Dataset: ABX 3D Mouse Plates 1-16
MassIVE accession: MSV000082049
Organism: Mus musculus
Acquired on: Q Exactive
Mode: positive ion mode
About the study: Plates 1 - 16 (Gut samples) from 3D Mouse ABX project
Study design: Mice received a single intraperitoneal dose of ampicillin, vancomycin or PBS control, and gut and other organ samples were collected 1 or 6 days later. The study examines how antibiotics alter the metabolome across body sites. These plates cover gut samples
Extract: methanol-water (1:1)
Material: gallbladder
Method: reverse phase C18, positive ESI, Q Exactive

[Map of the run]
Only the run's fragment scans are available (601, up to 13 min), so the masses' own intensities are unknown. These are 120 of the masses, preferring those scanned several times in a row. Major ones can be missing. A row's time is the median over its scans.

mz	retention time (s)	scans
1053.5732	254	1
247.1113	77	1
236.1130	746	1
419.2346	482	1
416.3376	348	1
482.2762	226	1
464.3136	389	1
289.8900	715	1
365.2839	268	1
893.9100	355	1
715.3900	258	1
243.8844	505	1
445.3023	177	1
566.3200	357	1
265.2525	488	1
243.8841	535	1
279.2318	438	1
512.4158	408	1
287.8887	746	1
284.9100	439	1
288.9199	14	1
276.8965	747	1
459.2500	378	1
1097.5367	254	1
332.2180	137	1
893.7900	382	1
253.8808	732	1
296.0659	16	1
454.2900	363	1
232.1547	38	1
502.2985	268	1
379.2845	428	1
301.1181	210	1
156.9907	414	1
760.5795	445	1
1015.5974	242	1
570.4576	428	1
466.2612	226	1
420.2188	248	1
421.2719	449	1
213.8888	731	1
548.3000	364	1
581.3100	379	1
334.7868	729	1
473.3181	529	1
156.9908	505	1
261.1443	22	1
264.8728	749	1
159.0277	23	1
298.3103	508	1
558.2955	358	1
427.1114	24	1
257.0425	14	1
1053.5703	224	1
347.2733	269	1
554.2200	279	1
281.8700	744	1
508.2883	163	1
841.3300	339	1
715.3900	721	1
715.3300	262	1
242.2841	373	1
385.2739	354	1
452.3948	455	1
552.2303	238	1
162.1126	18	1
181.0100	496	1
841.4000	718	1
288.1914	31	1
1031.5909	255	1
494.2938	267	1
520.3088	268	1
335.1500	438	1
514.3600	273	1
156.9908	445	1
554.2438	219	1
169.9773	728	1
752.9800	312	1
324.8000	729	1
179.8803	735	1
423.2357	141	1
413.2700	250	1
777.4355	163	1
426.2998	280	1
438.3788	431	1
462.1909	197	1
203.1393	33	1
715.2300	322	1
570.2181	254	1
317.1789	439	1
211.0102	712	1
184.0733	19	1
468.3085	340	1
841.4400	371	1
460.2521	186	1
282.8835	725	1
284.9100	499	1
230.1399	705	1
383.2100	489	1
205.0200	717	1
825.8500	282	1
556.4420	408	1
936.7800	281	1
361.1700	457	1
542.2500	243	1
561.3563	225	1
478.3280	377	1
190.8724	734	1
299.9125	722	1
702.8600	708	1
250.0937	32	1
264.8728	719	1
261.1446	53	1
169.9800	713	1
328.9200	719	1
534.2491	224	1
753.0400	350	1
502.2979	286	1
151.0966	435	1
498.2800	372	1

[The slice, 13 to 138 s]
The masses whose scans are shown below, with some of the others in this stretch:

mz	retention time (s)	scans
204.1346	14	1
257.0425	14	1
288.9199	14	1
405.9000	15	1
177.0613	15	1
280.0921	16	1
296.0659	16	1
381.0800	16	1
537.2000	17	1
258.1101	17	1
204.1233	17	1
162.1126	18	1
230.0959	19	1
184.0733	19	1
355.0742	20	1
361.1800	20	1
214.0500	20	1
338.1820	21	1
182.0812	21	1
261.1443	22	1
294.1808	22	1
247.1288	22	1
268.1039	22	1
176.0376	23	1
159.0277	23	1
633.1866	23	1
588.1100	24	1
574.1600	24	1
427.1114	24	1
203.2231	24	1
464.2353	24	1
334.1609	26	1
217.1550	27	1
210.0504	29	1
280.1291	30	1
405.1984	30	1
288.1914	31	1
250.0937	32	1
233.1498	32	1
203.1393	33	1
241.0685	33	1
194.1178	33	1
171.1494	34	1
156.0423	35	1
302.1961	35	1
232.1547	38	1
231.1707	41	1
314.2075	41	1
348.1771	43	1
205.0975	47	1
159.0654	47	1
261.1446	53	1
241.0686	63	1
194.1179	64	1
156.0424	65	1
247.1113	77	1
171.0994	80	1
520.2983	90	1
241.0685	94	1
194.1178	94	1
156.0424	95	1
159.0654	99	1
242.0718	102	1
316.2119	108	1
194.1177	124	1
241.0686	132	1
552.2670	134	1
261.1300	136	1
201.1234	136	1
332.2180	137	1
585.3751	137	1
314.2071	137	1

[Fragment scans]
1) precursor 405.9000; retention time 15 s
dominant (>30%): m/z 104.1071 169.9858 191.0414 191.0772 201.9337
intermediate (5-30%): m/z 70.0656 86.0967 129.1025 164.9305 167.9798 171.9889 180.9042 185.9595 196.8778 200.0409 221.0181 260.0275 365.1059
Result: Small ions: 129.1025 C6H13N2O+, 104.1071 C5H14NO+, 86.0967 C5H12N+, 70.0656 C4H8N+.

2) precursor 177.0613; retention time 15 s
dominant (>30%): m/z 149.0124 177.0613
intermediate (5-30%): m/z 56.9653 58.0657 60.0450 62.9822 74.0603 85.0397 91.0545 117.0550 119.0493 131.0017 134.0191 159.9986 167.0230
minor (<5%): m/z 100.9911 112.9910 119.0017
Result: Unknown.

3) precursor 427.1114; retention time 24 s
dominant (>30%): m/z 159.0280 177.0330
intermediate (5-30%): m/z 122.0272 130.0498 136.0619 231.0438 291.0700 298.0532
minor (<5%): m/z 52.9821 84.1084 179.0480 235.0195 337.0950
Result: Small ions: 136.0619 C5H6N5+, 130.0498 C5H8NO3+.

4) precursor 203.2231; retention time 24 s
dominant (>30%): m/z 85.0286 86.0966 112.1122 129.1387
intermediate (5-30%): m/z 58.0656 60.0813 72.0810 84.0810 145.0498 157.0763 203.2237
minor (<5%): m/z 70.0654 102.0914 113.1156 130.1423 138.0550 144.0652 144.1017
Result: C10H26N4, seen as [M+H]+; assigned to Spermine, NCCCNCCCCNCCCN. Some main peaks are unassigned, so the spectrum may be mixed.

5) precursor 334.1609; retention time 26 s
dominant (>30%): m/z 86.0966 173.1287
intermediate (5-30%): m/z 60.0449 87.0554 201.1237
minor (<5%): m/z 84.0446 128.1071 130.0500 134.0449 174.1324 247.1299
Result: Likely formula C13H23N3O7 ([M+H]+, ion C13H24N3O7+). Estimated probability 0.97. Likely class: Polypeptides.
Candidates for C13H23N3O7 [M+H]+, with the chance of each:
  Ser-Leu-Asp, CC(C)CC(NC(=O)C(N)CO)C(=O)NC(CC(=O)O)C(=O)O 0.11
  Ser-Ile-Asp, CCC(C)C(NC(=O)C(N)CO)C(=O)NC(CC(=O)O)C(=O)O 0.03
  something else 0.86
Fragment ions:
  201.1237: C9H17N2O3+ (C4H7NO4 lost)
  173.1287: C8H17N2O2+ (C5H7NO5 lost)
  128.1071: C7H14NO+
  87.0554: C3H7N2O+
  86.0966: C5H12N+
  60.0449: C2H6NO+

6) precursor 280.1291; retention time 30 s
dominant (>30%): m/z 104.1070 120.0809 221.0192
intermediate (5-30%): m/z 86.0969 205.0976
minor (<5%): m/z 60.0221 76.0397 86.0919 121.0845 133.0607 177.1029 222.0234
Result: Likely Phe-Gly-Gly, NC(Cc1ccccc1)C(=O)NCC(=O)NCC(=O)O or a close isomer (C13H17N3O4, [M+H]+). Estimated probability 0.75.
Fragment ions:
  205.0976: C11H13N2O2+ (C2H5NO2 lost)
  120.0809: C8H10N+ (C5H8N2O4 lost)
  104.1070: C5H14NO+ (C8H4N2O3 lost)
  86.0969: C5H12N+ (C8H6N2O4 lost)

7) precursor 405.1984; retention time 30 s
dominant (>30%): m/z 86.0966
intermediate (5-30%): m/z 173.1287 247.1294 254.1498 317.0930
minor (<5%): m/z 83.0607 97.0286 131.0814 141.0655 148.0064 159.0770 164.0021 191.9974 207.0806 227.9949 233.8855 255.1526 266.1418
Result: Tentative composition C16H29N4O8+. Estimated probability 0.80.
Candidates for C16H28N4O8 [M+H]+, with the chance of each:
  CCC(C)C(NC(=O)C(CO)NC(=O)C(C)N)C(=O)NC(CC(=O)O)C(=O)O (in silico) 0.07
  CCC(C)C(N)C(=O)NC(CO)C(=O)NC(C)C(=O)NC(CC(=O)O)C(=O)O (in silico) 0.04
  something else 0.89
Fragment ions:
  254.1498: C12H20N3O3+ (C4H9NO5 lost)
  247.1294: C10H19N2O5+ (C6H10N2O3 lost)
  173.1287: C8H17N2O2+
  159.0770: C6H11N2O3+
  131.0814: C5H11N2O2+
  86.0966: C5H12N+

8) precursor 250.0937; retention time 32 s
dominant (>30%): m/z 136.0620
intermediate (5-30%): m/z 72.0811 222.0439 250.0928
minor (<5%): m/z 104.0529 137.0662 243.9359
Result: The ion is C10H12N5O3+. Estimated probability 1.00.
Fragment ions:
  250.0928: C10H12N5O3+ (precursor)
  136.0620: C5H6N5+ (C5H6O3 lost)

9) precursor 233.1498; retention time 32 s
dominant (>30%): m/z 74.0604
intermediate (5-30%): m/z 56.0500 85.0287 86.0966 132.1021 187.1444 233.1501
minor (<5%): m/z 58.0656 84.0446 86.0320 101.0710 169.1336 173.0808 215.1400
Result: Likely formula C10H20N2O4 ([M+H]+, ion C10H21N2O4+). Estimated probability 0.99. Likely class: Carboxylic acids and derivatives.
Fragment ions:
  233.1501: C10H21N2O4+ (precursor)
  187.1444: C9H19N2O2+ (CH2O2 lost)
  132.1021: C6H14NO2+ (C4H7NO2 lost)
  86.0966: C5H12N+ (C5H9NO4 lost)
  85.0287: C4H5O2+ (C6H16N2O2 lost)
  74.0604: C3H8NO+ (C7H13NO3 lost)
  56.0500: C3H6N+ (C7H15NO4 lost)

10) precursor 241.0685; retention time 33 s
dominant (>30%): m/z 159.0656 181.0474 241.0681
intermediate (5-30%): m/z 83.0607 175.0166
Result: [M+Na]+ of C9H14O6; a weak lead is triacetin, CC(=O)OCC(COC(C)=O)OC(C)=O or something close to it. Estimated probability 0.59.
Candidates for C9H14O6 [M+Na]+, with the chance of each:
  triacetin, CC(=O)OCC(COC(C)=O)OC(C)=O 0.44
  dimethyl 3-acetyloxypentanedioate, COC(=O)CC(CC(=O)OC)OC(C)=O 0.07
  something else 0.49
Fragment ions:
  241.0681: C9H14NaO6+ (precursor)
  181.0474: C7H10NaO4+ (C2H4O2 lost)
  159.0656: C7H11O4+ (C2H3NaO2 lost)

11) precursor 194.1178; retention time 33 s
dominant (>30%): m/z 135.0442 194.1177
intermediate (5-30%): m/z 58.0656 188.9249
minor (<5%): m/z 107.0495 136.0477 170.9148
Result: Tentatively (4-carboxyphenyl)methyl-trimethylazanium, C[N+](C)(C)Cc1ccc(C(=O)O)cc1 (C11H16NO2, [M]+). Estimated probability 0.57.
Candidates for C11H16NO2 [M]+, with the chance of each:
  (4-carboxyphenyl)methyl-trimethylazanium, C[N+](C)(C)Cc1ccc(C(=O)O)cc1 0.57
  (3-carboxyphenyl)methyl-trimethylazanium, C[N+](C)(C)Cc1cccc(C(=O)O)c1 0.06
  something else 0.37
Fragment ions:
  194.1177: C11H16NO2+ (precursor)
  135.0442: C8H7O2+ (C3H9N lost)
  107.0495: C7H7O+ (C4H9NO lost)
  58.0656: C3H8N+ (C8H8O2 lost)

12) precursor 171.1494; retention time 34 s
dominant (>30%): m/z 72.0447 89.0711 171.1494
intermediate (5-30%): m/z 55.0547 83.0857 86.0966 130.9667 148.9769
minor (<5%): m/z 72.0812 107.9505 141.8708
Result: Likely formula C9H18N2O ([M+H]+, ion C9H19N2O+). Estimated probability 0.89.
Candidates for C9H18N2O [M+H]+, with the chance of each:
  3-Cyclohexyl-1,1-dimethylurea, CN(C)C(=O)NC1CCCCC1 0.28
  something else 0.72
Fragment ions:
  171.1494: C9H19N2O+ (precursor)
  89.0711: C3H9N2O+ (C6H10 lost)
  86.0966: C5H12N+ (C4H7NO lost)
  83.0857: C6H11+ (C3H8N2O lost)
  72.0447: C3H6NO+ (C6H13N lost)
  55.0547: C4H7+ (C5H12N2O lost)

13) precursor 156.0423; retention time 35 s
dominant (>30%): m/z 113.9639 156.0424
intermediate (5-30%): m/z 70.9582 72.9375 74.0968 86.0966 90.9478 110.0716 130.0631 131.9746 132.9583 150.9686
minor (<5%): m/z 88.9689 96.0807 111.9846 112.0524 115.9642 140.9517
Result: Likely inorganic or metal-containing ion. A better scan would help confirm this. Estimated probability 0.78.

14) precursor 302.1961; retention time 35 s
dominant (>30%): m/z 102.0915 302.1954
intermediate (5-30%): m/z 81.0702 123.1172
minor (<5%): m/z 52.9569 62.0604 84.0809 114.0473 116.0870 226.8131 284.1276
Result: Tentatively CC1(C)CC(OC(=O)CCC(=O)O)CC(C)(C)N1CCO (C15H27NO5, [M+H]+). Estimated probability 0.64.
Candidates for C15H27NO5 [M+H]+, with the chance of each:
  CC1(C)CC(OC(=O)CCC(=O)O)CC(C)(C)N1CCO 0.64
  CC1(C)CC(O)CC(C)(C)N1CCOC(=O)CCC(=O)O 0.05
  CCON1C(C)(C)CC(OC(=O)CCC(=O)O)CC1(C)C 0.04
  CC(O)N1C(C)(C)CC(OC(=O)CCC(=O)O)CC1(C)C 0.03
  something else 0.24
Fragment ions:
  302.1954: C15H28NO5+ (precursor)
  123.1172: C9H15+ (C6H13NO5 lost)
  102.0915: C5H12NO+
  81.0702: C6H9+

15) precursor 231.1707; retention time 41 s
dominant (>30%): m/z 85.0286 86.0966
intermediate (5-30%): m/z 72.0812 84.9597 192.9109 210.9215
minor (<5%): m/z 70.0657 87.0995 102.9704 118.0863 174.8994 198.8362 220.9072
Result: Tentative composition C11H23N2O3+. Estimated probability 0.69. Likely class: Carboxylic acids and derivatives.
Candidates for C11H22N2O3 [M+H]+, with the chance of each:
  Leucylvaline, CC(C)CC(N)C(=O)NC(C(=O)O)C(C)C 0.09
  H-Ile-Val-OH, CCC(C)C(N)C(=O)NC(C(=O)O)C(C)C 0.09
  something else 0.82
Fragment ions:
  86.0966: C5H12N+ (C6H11NO3 lost)
  85.0286: C4H5O2+ (C7H18N2O lost)
  72.0812: C4H10N+ (C7H13NO3 lost)

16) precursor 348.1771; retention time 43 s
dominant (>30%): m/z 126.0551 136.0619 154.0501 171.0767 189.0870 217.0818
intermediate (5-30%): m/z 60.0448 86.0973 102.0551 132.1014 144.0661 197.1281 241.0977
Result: [M+H]+ of C14H25N3O7; a weak lead is Ser-Glu-Ile, CCC(C)C(NC(=O)C(CCC(=O)O)NC(=O)C(N)CO)C(=O)O or something close to it. Estimated probability 0.51.
Candidates for C14H25N3O7 [M+H]+, with the chance of each:
  Ser-Glu-Ile, CCC(C)C(NC(=O)C(CCC(=O)O)NC(=O)C(N)CO)C(=O)O 0.12
  Ser-Glu-Leu, CC(C)CC(NC(=O)C(CCC(=O)O)NC(=O)C(N)CO)C(=O)O 0.12
  something else 0.76
Fragment ions:
  217.0818: C8H13N2O5+ (C6H13NO2 lost)
  197.1281: C10H17N2O2+ (C4H9NO5 lost)
  189.0870: C7H13N2O4+ (C7H13NO3 lost)
  171.0767: C7H11N2O3+ (C7H15NO4 lost)
  154.0501: C7H8NO3+ (C7H18N2O4 lost)
  144.0661: C6H10NO3+
  132.1014: C6H14NO2+
  126.0551: C6H8NO2+
  102.0551: C4H8NO2+
  86.0973: C5H12N+
  60.0448: C2H6NO+

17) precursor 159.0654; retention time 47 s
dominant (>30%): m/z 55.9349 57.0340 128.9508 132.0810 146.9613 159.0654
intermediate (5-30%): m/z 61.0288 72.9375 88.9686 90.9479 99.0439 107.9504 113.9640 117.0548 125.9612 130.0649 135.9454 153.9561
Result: Tentative composition C7H11O4+. Some main peaks are unassigned, so the spectrum may be mixed.

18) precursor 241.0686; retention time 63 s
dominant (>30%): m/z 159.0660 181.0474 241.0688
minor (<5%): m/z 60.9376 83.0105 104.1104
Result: Tentatively triacetin, CC(=O)OCC(COC(C)=O)OC(C)=O (C9H14O6, [M+Na]+). Estimated probability 0.69.
Candidates for C9H14O6 [M+Na]+, with the chance of each:
  triacetin, CC(=O)OCC(COC(C)=O)OC(C)=O 0.69
  something else 0.31
Fragment ions:
  241.0688: C9H14NaO6+ (precursor)
  181.0474: C7H10NaO4+ (C2H4O2 lost)
  159.0660: C7H11O4+ (C2H3NaO2 lost)

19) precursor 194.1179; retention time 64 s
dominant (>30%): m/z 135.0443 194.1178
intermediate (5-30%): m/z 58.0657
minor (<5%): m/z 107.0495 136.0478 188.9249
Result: Tentatively (4-carboxyphenyl)methyl-trimethylazanium, C[N+](C)(C)Cc1ccc(C(=O)O)cc1 (C11H16NO2, [M]+). Estimated probability 0.58.
Candidates for C11H16NO2 [M]+, with the chance of each:
  (4-carboxyphenyl)methyl-trimethylazanium, C[N+](C)(C)Cc1ccc(C(=O)O)cc1 0.58
  (3-carboxyphenyl)methyl-trimethylazanium, C[N+](C)(C)Cc1cccc(C(=O)O)c1 0.06
  something else 0.36
Fragment ions:
  194.1178: C11H16NO2+ (precursor)
  135.0443: C8H7O2+ (C3H9N lost)
  107.0495: C7H7O+ (C4H9NO lost)
  58.0657: C3H8N+ (C8H8O2 lost)

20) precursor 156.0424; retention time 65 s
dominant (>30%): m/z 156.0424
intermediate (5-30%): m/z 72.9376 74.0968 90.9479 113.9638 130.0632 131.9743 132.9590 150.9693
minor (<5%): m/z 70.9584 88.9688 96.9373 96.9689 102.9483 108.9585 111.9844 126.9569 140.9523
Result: Likely inorganic or metal-containing ion. A better scan would help confirm this. Estimated probability 0.78.

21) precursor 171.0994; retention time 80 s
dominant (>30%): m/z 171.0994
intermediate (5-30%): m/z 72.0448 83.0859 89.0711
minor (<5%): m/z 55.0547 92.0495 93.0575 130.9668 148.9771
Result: No annotation.

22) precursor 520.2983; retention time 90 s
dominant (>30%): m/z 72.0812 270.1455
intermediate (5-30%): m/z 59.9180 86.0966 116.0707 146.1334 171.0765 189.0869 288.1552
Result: [M+H]+ of C22H41N5O9; a weak lead is Seryl-Threonyl-Valyl-Leucyl-Threonine, CC(C)CC(NC(=O)C(NC(=O)C(NC(=O)C(N)CO)C(C)O)C(C)C)C(=O)NC(C(=O)O)C(C)O or something close to it. Estimated probability 0.51. Likely class: Carboxylic acids and derivatives.
Fragment ions:
  288.1552: C12H22N3O5+
  270.1455: C12H20N3O4+
  189.0869: C7H13N2O4+
  171.0765: C7H11N2O3+
  116.0707: C5H10NO2+
  86.0966: C5H12N+
  72.0812: C4H10N+

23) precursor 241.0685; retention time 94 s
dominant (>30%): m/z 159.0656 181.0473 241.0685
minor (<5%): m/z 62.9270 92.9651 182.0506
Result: Tentatively triacetin, CC(=O)OCC(COC(C)=O)OC(C)=O (C9H14O6, [M+Na]+). Estimated probability 0.69.
Candidates for C9H14O6 [M+Na]+, with the chance of each:
  triacetin, CC(=O)OCC(COC(C)=O)OC(C)=O 0.69
  something else 0.31
Fragment ions:
  241.0685: C9H14NaO6+ (precursor)
  181.0473: C7H10NaO4+ (C2H4O2 lost)
  159.0656: C7H11O4+ (C2H3NaO2 lost)

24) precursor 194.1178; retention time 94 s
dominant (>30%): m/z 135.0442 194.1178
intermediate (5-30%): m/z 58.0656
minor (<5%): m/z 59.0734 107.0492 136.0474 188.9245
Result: Tentatively (4-carboxyphenyl)methyl-trimethylazanium, C[N+](C)(C)Cc1ccc(C(=O)O)cc1 (C11H16NO2, [M]+). Estimated probability 0.58.
Candidates for C11H16NO2 [M]+, with the chance of each:
  (4-carboxyphenyl)methyl-trimethylazanium, C[N+](C)(C)Cc1ccc(C(=O)O)cc1 0.58
  (3-carboxyphenyl)methyl-trimethylazanium, C[N+](C)(C)Cc1cccc(C(=O)O)c1 0.06
  something else 0.36
Fragment ions:
  194.1178: C11H16NO2+ (precursor)
  135.0442: C8H7O2+ (C3H9N lost)
  107.0492: C7H7O+ (C4H9NO lost)
  58.0656: C3H8N+ (C8H8O2 lost)

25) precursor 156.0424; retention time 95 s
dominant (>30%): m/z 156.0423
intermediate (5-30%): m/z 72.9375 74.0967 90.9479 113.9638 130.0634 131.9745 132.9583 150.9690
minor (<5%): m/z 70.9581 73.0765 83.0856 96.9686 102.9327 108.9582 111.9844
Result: Not annotated.

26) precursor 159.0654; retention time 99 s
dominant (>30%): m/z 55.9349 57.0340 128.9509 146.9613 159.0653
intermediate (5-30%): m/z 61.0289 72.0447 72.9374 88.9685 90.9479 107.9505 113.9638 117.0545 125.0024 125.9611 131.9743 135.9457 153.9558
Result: Tentative composition C7H11O4+. Some main peaks are unassigned, so the spectrum may be mixed.

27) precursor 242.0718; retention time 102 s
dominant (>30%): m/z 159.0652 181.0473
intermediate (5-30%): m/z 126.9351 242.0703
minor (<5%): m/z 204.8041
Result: [M+Na]+ of C9H14O6, probably triacetin, CC(=O)OCC(COC(C)=O)OC(C)=O. What was isolated is the M+1 isotope of that ion. Estimated probability 0.85.

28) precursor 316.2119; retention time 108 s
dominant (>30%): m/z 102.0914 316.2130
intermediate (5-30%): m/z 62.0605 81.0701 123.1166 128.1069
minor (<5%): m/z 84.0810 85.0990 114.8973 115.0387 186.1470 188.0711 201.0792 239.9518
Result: Likely formula C16H29NO5 ([M+H]+, ion C16H30NO5+). Estimated probability 0.89. Likely class: Fatty Acyls.
Candidates for C16H29NO5 [M+H]+, with the chance of each:
  COC(=O)CCC(=O)OCCN1C(C)(C)CC(O)CC1(C)C 0.11
  CC1(C)CC(OC(=O)CCCC(=O)O)CC(C)(C)N1CCO (in silico) 0.03
  COC(=O)CCC(=O)OC1CC(C)(C)N(CCO)C(C)(C)C1 (in silico) 0.03
  something else 0.83
Fragment ions:
  316.2130: C16H30NO5+ (precursor)
  128.1069: C7H14NO+ (C9H16O4 lost)
  123.1166: C9H15+ (C7H15NO5 lost)
  115.0387: C5H7O3+
  102.0914: C5H12NO+
  81.0701: C6H9+
  62.0605: C2H8NO+

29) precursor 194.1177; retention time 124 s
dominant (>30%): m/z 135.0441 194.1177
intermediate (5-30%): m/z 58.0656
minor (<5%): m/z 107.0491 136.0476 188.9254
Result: Tentatively (4-carboxyphenyl)methyl-trimethylazanium, C[N+](C)(C)Cc1ccc(C(=O)O)cc1 (C11H16NO2, [M]+). Estimated probability 0.58.
Candidates for C11H16NO2 [M]+, with the chance of each:
  (4-carboxyphenyl)methyl-trimethylazanium, C[N+](C)(C)Cc1ccc(C(=O)O)cc1 0.58
  (3-carboxyphenyl)methyl-trimethylazanium, C[N+](C)(C)Cc1cccc(C(=O)O)c1 0.06
  something else 0.36
Fragment ions:
  194.1177: C11H16NO2+ (precursor)
  135.0441: C8H7O2+ (C3H9N lost)
  107.0491: C7H7O+ (C4H9NO lost)
  58.0656: C3H8N+ (C8H8O2 lost)

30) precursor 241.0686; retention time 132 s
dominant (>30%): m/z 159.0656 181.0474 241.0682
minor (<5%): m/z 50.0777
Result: [M+Na]+ of C9H14O6; a weak lead is triacetin, CC(=O)OCC(COC(C)=O)OC(C)=O or something close to it. Estimated probability 0.58.
Candidates for C9H14O6 [M+Na]+, with the chance of each:
  triacetin, CC(=O)OCC(COC(C)=O)OC(C)=O 0.44
  dimethyl 3-acetyloxypentanedioate, COC(=O)CC(CC(=O)OC)OC(C)=O 0.07
  something else 0.49
Fragment ions:
  241.0682: C9H14NaO6+ (precursor)
  181.0474: C7H10NaO4+ (C2H4O2 lost)
  159.0656: C7H11O4+ (C2H3NaO2 lost)

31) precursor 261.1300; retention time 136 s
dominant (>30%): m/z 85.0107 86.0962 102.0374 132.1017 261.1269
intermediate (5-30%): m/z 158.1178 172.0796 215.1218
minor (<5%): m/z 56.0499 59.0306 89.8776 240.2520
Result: Small ions: 86.0962 C5H12N+.

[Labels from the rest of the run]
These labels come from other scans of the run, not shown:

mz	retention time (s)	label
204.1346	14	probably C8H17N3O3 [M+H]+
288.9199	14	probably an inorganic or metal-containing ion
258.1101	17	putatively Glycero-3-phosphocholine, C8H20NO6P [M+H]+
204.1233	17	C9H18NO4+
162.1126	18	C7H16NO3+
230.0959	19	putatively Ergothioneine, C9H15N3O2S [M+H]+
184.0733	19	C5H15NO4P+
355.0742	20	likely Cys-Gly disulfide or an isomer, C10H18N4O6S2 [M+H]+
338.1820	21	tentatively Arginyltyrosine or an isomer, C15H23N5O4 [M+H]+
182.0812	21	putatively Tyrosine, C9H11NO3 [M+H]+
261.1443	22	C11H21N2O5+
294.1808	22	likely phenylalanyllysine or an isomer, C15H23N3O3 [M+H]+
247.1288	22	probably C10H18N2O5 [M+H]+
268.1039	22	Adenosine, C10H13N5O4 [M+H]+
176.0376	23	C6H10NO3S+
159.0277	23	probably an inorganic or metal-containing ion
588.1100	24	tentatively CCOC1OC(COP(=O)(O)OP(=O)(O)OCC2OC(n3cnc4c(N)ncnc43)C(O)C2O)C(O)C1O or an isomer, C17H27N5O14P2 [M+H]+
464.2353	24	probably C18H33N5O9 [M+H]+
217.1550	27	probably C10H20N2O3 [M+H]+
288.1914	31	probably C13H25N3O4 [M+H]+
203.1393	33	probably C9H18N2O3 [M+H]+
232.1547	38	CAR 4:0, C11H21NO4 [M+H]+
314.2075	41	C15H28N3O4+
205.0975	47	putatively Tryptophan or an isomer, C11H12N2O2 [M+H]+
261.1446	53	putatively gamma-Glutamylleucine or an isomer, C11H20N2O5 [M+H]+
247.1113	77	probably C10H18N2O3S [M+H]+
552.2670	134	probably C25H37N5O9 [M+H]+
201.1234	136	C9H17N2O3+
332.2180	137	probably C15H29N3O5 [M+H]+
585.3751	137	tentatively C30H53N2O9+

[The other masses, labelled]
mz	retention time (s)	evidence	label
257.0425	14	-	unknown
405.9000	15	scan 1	unknown
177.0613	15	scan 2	unknown
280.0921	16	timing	probably [M+Na]+ of the molecule that gives 258.1101 (putatively Glycero-3-phosphocholine)
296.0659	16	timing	probably [M+K]+ of the molecule that gives 258.1101 (putatively Glycero-3-phosphocholine)
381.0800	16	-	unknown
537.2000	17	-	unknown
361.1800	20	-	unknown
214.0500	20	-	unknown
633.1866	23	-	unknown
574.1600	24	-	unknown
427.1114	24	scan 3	unknown
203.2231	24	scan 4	likely Spermine, C10H26N4 [M+H]+ (the spectrum may be mixed)
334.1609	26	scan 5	probably C13H23N3O7 [M+H]+
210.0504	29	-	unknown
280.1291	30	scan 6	likely Phe-Gly-Gly or an isomer, C13H17N3O4 [M+H]+
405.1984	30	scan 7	tentatively C16H29N4O8+
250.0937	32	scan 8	C10H12N5O3+
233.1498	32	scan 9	probably C10H20N2O4 [M+H]+
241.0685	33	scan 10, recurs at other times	tentatively triacetin or an isomer, C9H14O6 [M+Na]+ (perhaps background, or a peak's tail)
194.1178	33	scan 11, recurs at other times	tentatively (4-carboxyphenyl)methyl-trimethylazanium, C11H16NO2 [M]+, usually a lab contaminant (perhaps background, or a peak's tail)
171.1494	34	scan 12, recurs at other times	probably C9H18N2O [M+H]+ (perhaps background, or a peak's tail)
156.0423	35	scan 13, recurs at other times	probably an inorganic or metal-containing ion (perhaps background, or a peak's tail)
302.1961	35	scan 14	tentatively CC1(C)CC(OC(=O)CCC(=O)O)CC(C)(C)N1CCO, C15H27NO5 [M+H]+, usually a lab contaminant
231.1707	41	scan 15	tentatively C11H23N2O3+
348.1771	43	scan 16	tentatively Ser-Glu-Ile or an isomer, C14H25N3O7 [M+H]+
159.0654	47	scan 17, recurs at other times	tentatively C7H11O4+ (the spectrum may be mixed) (perhaps background, or a peak's tail)
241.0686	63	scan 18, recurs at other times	tentatively triacetin, C9H14O6 [M+Na]+ (perhaps background, or a peak's tail)
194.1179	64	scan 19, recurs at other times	tentatively (4-carboxyphenyl)methyl-trimethylazanium, C11H16NO2 [M]+, usually a lab contaminant (perhaps background, or a peak's tail)
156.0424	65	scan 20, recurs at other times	probably an inorganic or metal-containing ion (perhaps background, or a peak's tail)
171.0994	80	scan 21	unknown
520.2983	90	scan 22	tentatively Seryl-Threonyl-Valyl-Leucyl-Threonine or an isomer, C22H41N5O9 [M+H]+
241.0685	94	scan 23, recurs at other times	tentatively triacetin, C9H14O6 [M+Na]+ (perhaps background, or a peak's tail)
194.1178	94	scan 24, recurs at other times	tentatively (4-carboxyphenyl)methyl-trimethylazanium, C11H16NO2 [M]+, usually a lab contaminant (perhaps background, or a peak's tail)
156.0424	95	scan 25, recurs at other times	unknown (perhaps background, or a peak's tail)
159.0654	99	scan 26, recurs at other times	tentatively C7H11O4+ (the spectrum may be mixed) (perhaps background, or a peak's tail)
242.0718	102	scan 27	perhaps an isotope peak of C9H14NaO6+
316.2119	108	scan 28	probably C16H29NO5 [M+H]+
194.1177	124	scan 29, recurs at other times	tentatively (4-carboxyphenyl)methyl-trimethylazanium, C11H16NO2 [M]+, usually a lab contaminant (perhaps background, or a peak's tail)
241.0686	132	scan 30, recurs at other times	tentatively triacetin or an isomer, C9H14O6 [M+Na]+ (perhaps background, or a peak's tail)
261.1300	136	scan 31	unknown
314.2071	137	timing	probably [M+H-H2O]+ of the molecule that gives 332.2180 (C15H29N3O5)

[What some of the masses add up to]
- At 17 s, 3 masses probably come from one molecule, putatively Glycero-3-phosphocholine (C8H20NO6P): 258.1101 [M+H]+, 280.0921 [M+Na]+ and 296.0659 [M+K]+.
- At 137 s, 2 masses probably come from one molecule, C15H29N3O5: 332.2180 [M+H]+ and 314.2071 [M+H-H2O]+.